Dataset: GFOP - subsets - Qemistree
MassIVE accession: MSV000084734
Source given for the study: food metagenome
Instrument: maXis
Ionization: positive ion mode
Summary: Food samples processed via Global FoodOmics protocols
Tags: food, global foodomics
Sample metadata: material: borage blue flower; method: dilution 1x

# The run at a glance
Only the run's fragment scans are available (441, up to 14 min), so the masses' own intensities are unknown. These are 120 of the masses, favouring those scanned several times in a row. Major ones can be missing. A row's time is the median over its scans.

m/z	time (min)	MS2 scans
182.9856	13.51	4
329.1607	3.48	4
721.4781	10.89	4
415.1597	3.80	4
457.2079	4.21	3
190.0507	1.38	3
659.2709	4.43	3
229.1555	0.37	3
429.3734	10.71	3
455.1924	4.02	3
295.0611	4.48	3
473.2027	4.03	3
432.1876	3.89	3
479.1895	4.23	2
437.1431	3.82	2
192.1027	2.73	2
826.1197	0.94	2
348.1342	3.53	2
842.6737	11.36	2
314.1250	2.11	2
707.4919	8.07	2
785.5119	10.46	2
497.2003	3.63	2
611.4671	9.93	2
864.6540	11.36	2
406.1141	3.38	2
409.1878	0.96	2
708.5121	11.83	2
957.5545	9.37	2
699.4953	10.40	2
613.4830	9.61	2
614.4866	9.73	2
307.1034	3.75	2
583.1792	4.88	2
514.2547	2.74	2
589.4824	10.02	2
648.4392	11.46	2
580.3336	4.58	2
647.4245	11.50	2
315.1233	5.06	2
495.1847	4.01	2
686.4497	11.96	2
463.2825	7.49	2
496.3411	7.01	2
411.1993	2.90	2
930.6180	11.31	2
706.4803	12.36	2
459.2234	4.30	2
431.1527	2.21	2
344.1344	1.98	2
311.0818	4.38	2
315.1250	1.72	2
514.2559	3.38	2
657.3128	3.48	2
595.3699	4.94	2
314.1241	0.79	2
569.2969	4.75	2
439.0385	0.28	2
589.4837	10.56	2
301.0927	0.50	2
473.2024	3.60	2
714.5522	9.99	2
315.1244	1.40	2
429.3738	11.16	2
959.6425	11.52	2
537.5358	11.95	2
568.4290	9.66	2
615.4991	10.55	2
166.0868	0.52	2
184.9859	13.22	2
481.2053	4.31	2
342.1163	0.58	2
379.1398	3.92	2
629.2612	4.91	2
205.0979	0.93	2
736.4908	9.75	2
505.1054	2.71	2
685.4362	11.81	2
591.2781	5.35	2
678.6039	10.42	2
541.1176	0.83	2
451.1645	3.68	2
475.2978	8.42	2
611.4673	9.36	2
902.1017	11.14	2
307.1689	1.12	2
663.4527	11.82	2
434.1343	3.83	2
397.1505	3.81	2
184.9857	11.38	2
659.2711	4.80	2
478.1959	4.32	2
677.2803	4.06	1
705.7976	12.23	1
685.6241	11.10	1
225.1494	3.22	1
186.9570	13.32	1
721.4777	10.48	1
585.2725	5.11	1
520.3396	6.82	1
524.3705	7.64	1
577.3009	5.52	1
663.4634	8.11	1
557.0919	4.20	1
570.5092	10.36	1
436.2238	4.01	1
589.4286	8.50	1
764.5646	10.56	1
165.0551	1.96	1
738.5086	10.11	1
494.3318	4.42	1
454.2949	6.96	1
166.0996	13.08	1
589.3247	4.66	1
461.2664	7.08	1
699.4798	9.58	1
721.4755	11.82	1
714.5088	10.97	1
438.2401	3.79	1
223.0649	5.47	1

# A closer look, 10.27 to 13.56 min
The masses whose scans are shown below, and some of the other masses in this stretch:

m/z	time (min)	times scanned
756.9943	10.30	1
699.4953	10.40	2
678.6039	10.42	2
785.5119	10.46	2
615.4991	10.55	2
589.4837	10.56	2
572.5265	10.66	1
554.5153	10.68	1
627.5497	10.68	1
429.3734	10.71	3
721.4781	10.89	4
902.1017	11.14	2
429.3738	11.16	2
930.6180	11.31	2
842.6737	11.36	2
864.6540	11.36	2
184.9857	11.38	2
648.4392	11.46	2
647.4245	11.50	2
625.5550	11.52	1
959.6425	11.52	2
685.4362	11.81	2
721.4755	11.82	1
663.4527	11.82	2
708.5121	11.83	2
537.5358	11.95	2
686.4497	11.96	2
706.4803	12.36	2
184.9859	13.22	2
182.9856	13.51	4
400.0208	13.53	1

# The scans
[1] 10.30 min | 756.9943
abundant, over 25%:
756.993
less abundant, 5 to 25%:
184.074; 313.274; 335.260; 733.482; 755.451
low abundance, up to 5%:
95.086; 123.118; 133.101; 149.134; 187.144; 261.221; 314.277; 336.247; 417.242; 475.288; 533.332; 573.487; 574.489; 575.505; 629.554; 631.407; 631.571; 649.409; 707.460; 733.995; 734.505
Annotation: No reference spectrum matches. Formula: undetermined. Small ions: 149.134 C11H17+, 123.118 C9H15+, 95.086 C7H11+.

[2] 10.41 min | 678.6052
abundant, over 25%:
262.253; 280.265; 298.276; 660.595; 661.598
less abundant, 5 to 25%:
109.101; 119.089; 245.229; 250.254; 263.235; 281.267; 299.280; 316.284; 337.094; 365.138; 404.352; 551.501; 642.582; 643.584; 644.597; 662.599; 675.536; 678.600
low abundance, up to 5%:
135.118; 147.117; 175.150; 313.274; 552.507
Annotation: Tentatively the lipid Cer 42:3;O4 (C42H79NO5, [M+H]+).
Peak assignments:
m/z 678.600 C42H80NO5+ precursor
m/z 660.595 C42H78NO4+ (loss of H2O)
m/z 642.582 C42H76NO3+ (loss of 2 H2O)
m/z 313.274 C19H37O3+
m/z 298.276 C18H36NO2+
m/z 280.265 C18H34NO+
m/z 262.253 C18H32N+
m/z 250.254 C17H32N+
m/z 147.117 C11H15+
m/z 135.118 C10H15+
m/z 109.101 C8H13+

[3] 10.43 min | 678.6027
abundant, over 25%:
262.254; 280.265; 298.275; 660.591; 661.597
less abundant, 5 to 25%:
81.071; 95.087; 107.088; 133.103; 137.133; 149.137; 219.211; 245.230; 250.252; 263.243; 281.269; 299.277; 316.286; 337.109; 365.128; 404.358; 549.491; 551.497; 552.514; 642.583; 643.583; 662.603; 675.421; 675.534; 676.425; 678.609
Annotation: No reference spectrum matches. Formula: undetermined. Precursor loses H2O to 660.591, 2 H2O to 642.583. Small ions: 137.133 C10H17+, 95.087 C7H11+, 81.071 C6H9+.

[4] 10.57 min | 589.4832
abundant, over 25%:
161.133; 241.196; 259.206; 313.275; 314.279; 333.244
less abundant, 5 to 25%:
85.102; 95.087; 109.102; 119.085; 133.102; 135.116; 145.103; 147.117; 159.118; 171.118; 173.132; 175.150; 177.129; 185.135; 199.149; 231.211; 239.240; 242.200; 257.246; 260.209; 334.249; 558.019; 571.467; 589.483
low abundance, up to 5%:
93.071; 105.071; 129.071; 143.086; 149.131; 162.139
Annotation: Likely formula C37H64O5 ([M+H]+, ion C37H65O5+). Likely class: Glycerolipids.
Peak assignments:
m/z 589.483 C37H65O5+ precursor
m/z 333.244 C21H33O3+
m/z 313.275 C19H37O3+
m/z 259.206 C18H27O+
m/z 241.196 C18H25+
m/z 231.211 C17H27+
m/z 199.149 C15H19+
m/z 177.129 C12H17O+
m/z 175.150 C13H19+
m/z 171.118 C13H15+
m/z 161.133 C12H17+
m/z 159.118 C12H15+
m/z 147.117 C11H15+
m/z 143.086 C11H11+
m/z 133.102 C10H13+
m/z 109.102 C8H13+
m/z 105.071 C8H9+
m/z 93.071 C7H9+
m/z 85.102 C6H13+

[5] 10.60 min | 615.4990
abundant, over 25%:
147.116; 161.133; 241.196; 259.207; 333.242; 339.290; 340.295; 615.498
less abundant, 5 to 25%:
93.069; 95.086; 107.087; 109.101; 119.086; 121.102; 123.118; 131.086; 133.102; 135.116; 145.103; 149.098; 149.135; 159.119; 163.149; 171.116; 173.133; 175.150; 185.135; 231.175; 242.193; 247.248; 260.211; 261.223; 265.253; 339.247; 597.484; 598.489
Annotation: Best ion formula, uncertain: C39H67O5+.
Peak assignments:
m/z 615.498 C39H67O5+ precursor
m/z 339.290 C21H39O3+
m/z 265.253 C18H33O+
m/z 261.223 C18H29O+
m/z 259.207 C18H27O+
m/z 241.196 C18H25+
m/z 231.175 C16H23O+
m/z 173.133 C13H17+
m/z 163.149 C12H19+
m/z 161.133 C12H17+
m/z 133.102 C10H13+
m/z 131.086 C10H11+
m/z 123.118 C9H15+
m/z 121.102 C9H13+
m/z 119.086 C9H11+
m/z 109.101 C8H13+
m/z 95.086 C7H11+

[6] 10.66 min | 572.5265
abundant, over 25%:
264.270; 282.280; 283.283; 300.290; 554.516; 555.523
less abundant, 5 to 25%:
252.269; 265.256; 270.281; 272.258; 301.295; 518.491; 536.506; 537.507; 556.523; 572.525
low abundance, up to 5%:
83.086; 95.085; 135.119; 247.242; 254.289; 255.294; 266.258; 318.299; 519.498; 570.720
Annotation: Likely formula C34H69NO5 ([M+H]+, ion C34H70NO5+).
Peak assignments:
m/z 572.525 C34H70NO5+ precursor
m/z 554.516 C34H68NO4+ (loss of H2O)
m/z 536.506 C34H66NO3+ (loss of 2 H2O)
m/z 300.290 C18H38NO2+
m/z 282.280 C18H36NO+
m/z 270.281 C17H36NO+
m/z 264.270 C18H34N+
m/z 252.269 C17H34N+

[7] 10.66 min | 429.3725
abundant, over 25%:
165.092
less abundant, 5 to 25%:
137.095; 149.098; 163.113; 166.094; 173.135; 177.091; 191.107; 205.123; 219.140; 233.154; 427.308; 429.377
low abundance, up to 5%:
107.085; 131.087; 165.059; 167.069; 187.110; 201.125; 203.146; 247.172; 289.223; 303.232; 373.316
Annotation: Ion formula C29H49O2+; adduct and structure open. Likely class: Prenol lipids. A better scan would help confirm this.
Candidates for C29H48O2 [M+H]+, with the chance of each:
Cc1c(C)c2c(c(C)c1O)CCC(C)(C=CCC(C)CCCC(C)CCCC(C)C)O2, p=0.23
none of these, p=0.77
Peak assignments:
m/z 429.377 C29H49O2+ precursor
m/z 303.232 C20H31O2+
m/z 233.154 C15H21O2+
m/z 205.123 C13H17O2+
m/z 191.107 C12H15O2+
m/z 177.091 C11H13O2+
m/z 165.092 C10H13O2+
m/z 163.113 C11H15O+
m/z 107.085 C8H11+

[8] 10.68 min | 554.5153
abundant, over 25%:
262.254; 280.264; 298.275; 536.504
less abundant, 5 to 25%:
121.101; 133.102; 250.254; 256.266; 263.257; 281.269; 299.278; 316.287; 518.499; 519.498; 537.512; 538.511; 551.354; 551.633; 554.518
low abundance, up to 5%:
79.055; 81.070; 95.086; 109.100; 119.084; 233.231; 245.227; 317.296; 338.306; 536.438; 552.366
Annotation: Ion formula C34H68NO4+; adduct and structure open.
Peak assignments:
m/z 554.518 C34H68NO4+ precursor
m/z 536.504 C34H66NO3+ (loss of H2O)
m/z 316.287 C18H38NO3+
m/z 298.275 C18H36NO2+
m/z 280.264 C18H34NO+
m/z 262.254 C18H32N+
m/z 256.266 C16H34NO+
m/z 250.254 C17H32N+
m/z 245.227 C18H29+
m/z 133.102 C10H13+
m/z 121.101 C9H13+
m/z 81.070 C6H9+

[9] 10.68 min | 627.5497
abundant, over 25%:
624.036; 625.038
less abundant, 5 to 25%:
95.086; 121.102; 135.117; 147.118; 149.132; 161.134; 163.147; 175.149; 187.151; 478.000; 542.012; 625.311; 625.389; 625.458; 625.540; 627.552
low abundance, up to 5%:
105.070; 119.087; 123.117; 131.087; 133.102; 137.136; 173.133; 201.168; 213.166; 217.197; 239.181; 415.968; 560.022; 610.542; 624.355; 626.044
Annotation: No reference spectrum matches. Formula: undetermined. Small ions: 147.118 C11H15+, 135.117 C10H15+, 121.102 C9H13+, 95.086 C7H11+.

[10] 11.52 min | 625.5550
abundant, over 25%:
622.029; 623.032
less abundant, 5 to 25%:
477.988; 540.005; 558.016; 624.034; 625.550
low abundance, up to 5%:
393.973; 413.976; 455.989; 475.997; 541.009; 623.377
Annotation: Ion formula C37H73N2O5+; adduct and structure open. Much of the strong signal is not assigned to this ion.

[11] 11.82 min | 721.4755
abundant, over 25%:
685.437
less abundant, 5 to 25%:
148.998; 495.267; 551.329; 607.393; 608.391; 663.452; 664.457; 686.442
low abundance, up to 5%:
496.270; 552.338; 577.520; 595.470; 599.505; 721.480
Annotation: Best ion formula, uncertain: C39H71NaO8P+. Much of the strong signal is not assigned to this ion.

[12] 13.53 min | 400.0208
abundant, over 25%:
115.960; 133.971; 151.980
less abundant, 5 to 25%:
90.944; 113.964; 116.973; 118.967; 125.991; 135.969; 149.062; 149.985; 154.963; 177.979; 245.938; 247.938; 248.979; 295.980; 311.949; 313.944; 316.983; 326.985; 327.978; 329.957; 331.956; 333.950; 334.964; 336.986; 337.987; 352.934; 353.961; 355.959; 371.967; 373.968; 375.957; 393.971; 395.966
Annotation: Reads as inorganic or metal-containing ion.

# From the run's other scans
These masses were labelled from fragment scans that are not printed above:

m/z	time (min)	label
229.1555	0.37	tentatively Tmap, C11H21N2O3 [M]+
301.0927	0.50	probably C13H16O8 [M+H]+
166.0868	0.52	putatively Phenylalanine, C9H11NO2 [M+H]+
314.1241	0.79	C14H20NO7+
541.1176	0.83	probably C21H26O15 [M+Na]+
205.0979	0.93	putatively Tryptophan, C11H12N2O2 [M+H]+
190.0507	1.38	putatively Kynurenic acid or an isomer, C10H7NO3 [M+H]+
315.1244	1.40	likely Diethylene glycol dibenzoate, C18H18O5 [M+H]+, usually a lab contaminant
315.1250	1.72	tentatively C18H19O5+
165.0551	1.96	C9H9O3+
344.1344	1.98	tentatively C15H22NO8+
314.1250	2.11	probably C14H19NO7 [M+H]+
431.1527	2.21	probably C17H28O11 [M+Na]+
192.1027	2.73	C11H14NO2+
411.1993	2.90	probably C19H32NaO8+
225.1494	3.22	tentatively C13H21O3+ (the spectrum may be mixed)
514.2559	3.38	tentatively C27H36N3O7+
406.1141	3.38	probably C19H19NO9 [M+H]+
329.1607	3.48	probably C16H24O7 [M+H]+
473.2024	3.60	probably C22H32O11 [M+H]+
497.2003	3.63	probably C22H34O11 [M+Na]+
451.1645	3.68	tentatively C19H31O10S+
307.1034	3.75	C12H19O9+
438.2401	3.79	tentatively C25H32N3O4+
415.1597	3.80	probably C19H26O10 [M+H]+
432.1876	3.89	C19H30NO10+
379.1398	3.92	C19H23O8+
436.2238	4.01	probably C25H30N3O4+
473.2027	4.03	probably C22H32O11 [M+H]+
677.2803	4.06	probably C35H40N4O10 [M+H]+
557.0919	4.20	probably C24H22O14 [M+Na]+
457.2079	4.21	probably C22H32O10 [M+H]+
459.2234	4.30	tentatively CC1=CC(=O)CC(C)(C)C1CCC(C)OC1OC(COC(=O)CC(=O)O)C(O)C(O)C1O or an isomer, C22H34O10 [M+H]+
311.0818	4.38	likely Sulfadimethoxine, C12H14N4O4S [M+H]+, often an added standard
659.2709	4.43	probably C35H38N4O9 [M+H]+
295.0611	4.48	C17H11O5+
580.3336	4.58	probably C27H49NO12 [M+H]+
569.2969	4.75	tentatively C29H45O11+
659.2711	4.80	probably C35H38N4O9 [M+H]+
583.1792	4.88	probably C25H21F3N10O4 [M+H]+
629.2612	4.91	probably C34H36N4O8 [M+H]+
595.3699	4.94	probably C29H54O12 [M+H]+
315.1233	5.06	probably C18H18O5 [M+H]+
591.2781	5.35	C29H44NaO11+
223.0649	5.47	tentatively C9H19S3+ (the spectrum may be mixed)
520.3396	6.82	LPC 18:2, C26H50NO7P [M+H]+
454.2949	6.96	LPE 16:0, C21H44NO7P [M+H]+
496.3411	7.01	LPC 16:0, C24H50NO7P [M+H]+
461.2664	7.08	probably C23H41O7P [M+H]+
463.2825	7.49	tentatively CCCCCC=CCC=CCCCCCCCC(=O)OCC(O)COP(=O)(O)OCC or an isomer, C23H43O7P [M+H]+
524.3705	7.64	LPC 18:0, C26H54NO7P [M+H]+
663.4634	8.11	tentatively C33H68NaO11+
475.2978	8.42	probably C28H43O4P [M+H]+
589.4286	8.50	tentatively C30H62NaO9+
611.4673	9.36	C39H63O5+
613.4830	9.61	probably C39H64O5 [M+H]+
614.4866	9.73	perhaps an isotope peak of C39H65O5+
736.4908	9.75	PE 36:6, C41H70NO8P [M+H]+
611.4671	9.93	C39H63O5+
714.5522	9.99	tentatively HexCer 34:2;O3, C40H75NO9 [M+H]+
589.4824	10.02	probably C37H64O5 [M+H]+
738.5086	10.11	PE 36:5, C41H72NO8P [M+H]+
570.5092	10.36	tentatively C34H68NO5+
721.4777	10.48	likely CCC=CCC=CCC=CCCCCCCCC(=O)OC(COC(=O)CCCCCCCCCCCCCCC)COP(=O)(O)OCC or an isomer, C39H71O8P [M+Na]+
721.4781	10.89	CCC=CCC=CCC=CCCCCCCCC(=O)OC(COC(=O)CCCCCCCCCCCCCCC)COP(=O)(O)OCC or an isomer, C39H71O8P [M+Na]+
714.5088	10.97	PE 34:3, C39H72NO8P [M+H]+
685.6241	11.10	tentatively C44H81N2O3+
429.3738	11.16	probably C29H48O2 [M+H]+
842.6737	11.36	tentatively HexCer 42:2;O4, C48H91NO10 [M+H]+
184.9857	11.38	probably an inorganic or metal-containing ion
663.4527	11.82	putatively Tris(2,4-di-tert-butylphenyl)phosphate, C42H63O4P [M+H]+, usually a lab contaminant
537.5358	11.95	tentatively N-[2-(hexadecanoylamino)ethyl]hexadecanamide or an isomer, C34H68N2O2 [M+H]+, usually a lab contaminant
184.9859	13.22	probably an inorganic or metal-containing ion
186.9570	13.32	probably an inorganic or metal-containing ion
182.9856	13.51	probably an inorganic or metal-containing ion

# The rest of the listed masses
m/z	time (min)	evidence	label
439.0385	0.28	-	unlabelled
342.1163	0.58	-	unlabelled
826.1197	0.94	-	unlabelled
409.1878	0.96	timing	probably [2M+H]+ of the molecule that gives 205.0979 (putatively Tryptophan)
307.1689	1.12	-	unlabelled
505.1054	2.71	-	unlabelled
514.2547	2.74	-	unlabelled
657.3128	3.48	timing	probably [2M+H]+ of the molecule that gives 329.1607 (C16H24O7)
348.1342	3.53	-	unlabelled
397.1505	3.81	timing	probably [M+H-H2O]+ of the molecule that gives 415.1597 (C19H26O10)
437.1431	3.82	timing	probably [M+Na]+ of the molecule that gives 415.1597 (C19H26O10)
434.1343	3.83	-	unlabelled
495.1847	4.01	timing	probably [M+Na]+ of the molecule that gives 473.2027 (C22H32O11)
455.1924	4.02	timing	probably [M+H-H2O]+ of the molecule that gives 473.2027 (C22H32O11)
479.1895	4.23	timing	probably [M+Na]+ of the molecule that gives 457.2079 (C22H32O10)
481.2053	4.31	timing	probably [M+Na]+ of the molecule that gives 459.2234 (C22H34O10)
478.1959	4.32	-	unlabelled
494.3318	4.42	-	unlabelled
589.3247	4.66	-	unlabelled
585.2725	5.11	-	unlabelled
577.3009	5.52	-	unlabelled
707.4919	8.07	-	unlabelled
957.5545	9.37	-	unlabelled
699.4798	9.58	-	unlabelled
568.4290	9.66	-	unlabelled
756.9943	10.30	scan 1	unlabelled
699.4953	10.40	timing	probably [M+H]+ of the molecule that gives 721.4777 (C39H71O8P)
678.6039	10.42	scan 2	tentatively Cer 42:3;O4, C42H79NO5 [M+H]+
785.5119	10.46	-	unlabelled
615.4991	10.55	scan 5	tentatively C39H67O5+
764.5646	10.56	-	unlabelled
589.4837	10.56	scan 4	probably C37H64O5 [M+H]+
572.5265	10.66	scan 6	probably C34H69NO5 [M+H]+
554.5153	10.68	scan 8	C34H68NO4+
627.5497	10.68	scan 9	unlabelled
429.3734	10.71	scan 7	probably C29H49O2+
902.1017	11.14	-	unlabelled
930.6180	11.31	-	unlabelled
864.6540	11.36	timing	probably [M+Na]+ of the molecule that gives 842.6737 (tentatively HexCer 42:2;O4)
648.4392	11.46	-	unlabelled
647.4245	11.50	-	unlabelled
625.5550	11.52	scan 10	probably C37H73N2O5+ (the spectrum may be mixed)
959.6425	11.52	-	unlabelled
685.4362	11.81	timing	probably [M+Na]+ of the molecule that gives 663.4527 (putatively Tris(2,4-di-tert-butylphenyl)phosphate), usually a lab contaminant
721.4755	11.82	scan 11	tentatively C39H71NaO8P+ (the spectrum may be mixed)
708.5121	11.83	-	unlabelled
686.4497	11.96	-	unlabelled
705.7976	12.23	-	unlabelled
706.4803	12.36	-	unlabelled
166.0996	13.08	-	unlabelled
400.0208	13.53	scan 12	probably an inorganic or metal-containing ion

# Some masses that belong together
- At 0.93 min, 2 masses probably come from one molecule, putatively Tryptophan (C11H12N2O2): 205.0979 [M+H]+ and 409.1878 [2M+H]+.
- At 3.48 min, 2 masses probably come from one molecule, C16H24O7: 329.1607 [M+H]+ and 657.3128 [2M+H]+.
- At 3.80 min, 3 masses probably come from one molecule, C19H26O10: 415.1597 [M+H]+, 437.1431 [M+Na]+ and 397.1505 [M+H-H2O]+.
- At 4.03 min, 3 masses probably come from one molecule, C22H32O11: 473.2027 [M+H]+, 495.1847 [M+Na]+ and 455.1924 [M+H-H2O]+.
- At 4.21 min, 2 masses probably come from one molecule, C22H32O10: 457.2079 [M+H]+ and 479.1895 [M+Na]+.
- At 4.30 min, 2 masses probably come from one molecule, tentatively CC1=CC(=O)CC(C)(C)C1CCC(C)OC1OC(COC(=O)CC(=O)O)C(O)C(O)C1O or an isomer (C22H34O10): 459.2234 [M+H]+ and 481.2053 [M+Na]+.
- At 10.48 min, 2 masses probably come from one molecule, likely CCC=CCC=CCC=CCCCCCCCC(=O)OC(COC(=O)CCCCCCCCCCCCCCC)COP(=O)(O)OCC or an isomer (C39H71O8P): 721.4777 [M+Na]+ and 699.4953 [M+H]+.
- At 11.36 min, 2 masses probably come from one molecule, tentatively HexCer 42:2;O4 (C48H91NO10): 842.6737 [M+H]+ and 864.6540 [M+Na]+.
- At 11.82 min, 2 masses probably come from one molecule, putatively Tris(2,4-di-tert-butylphenyl)phosphate (C42H63O4P), usually a lab contaminant: 663.4527 [M+H]+ and 685.4362 [M+Na]+.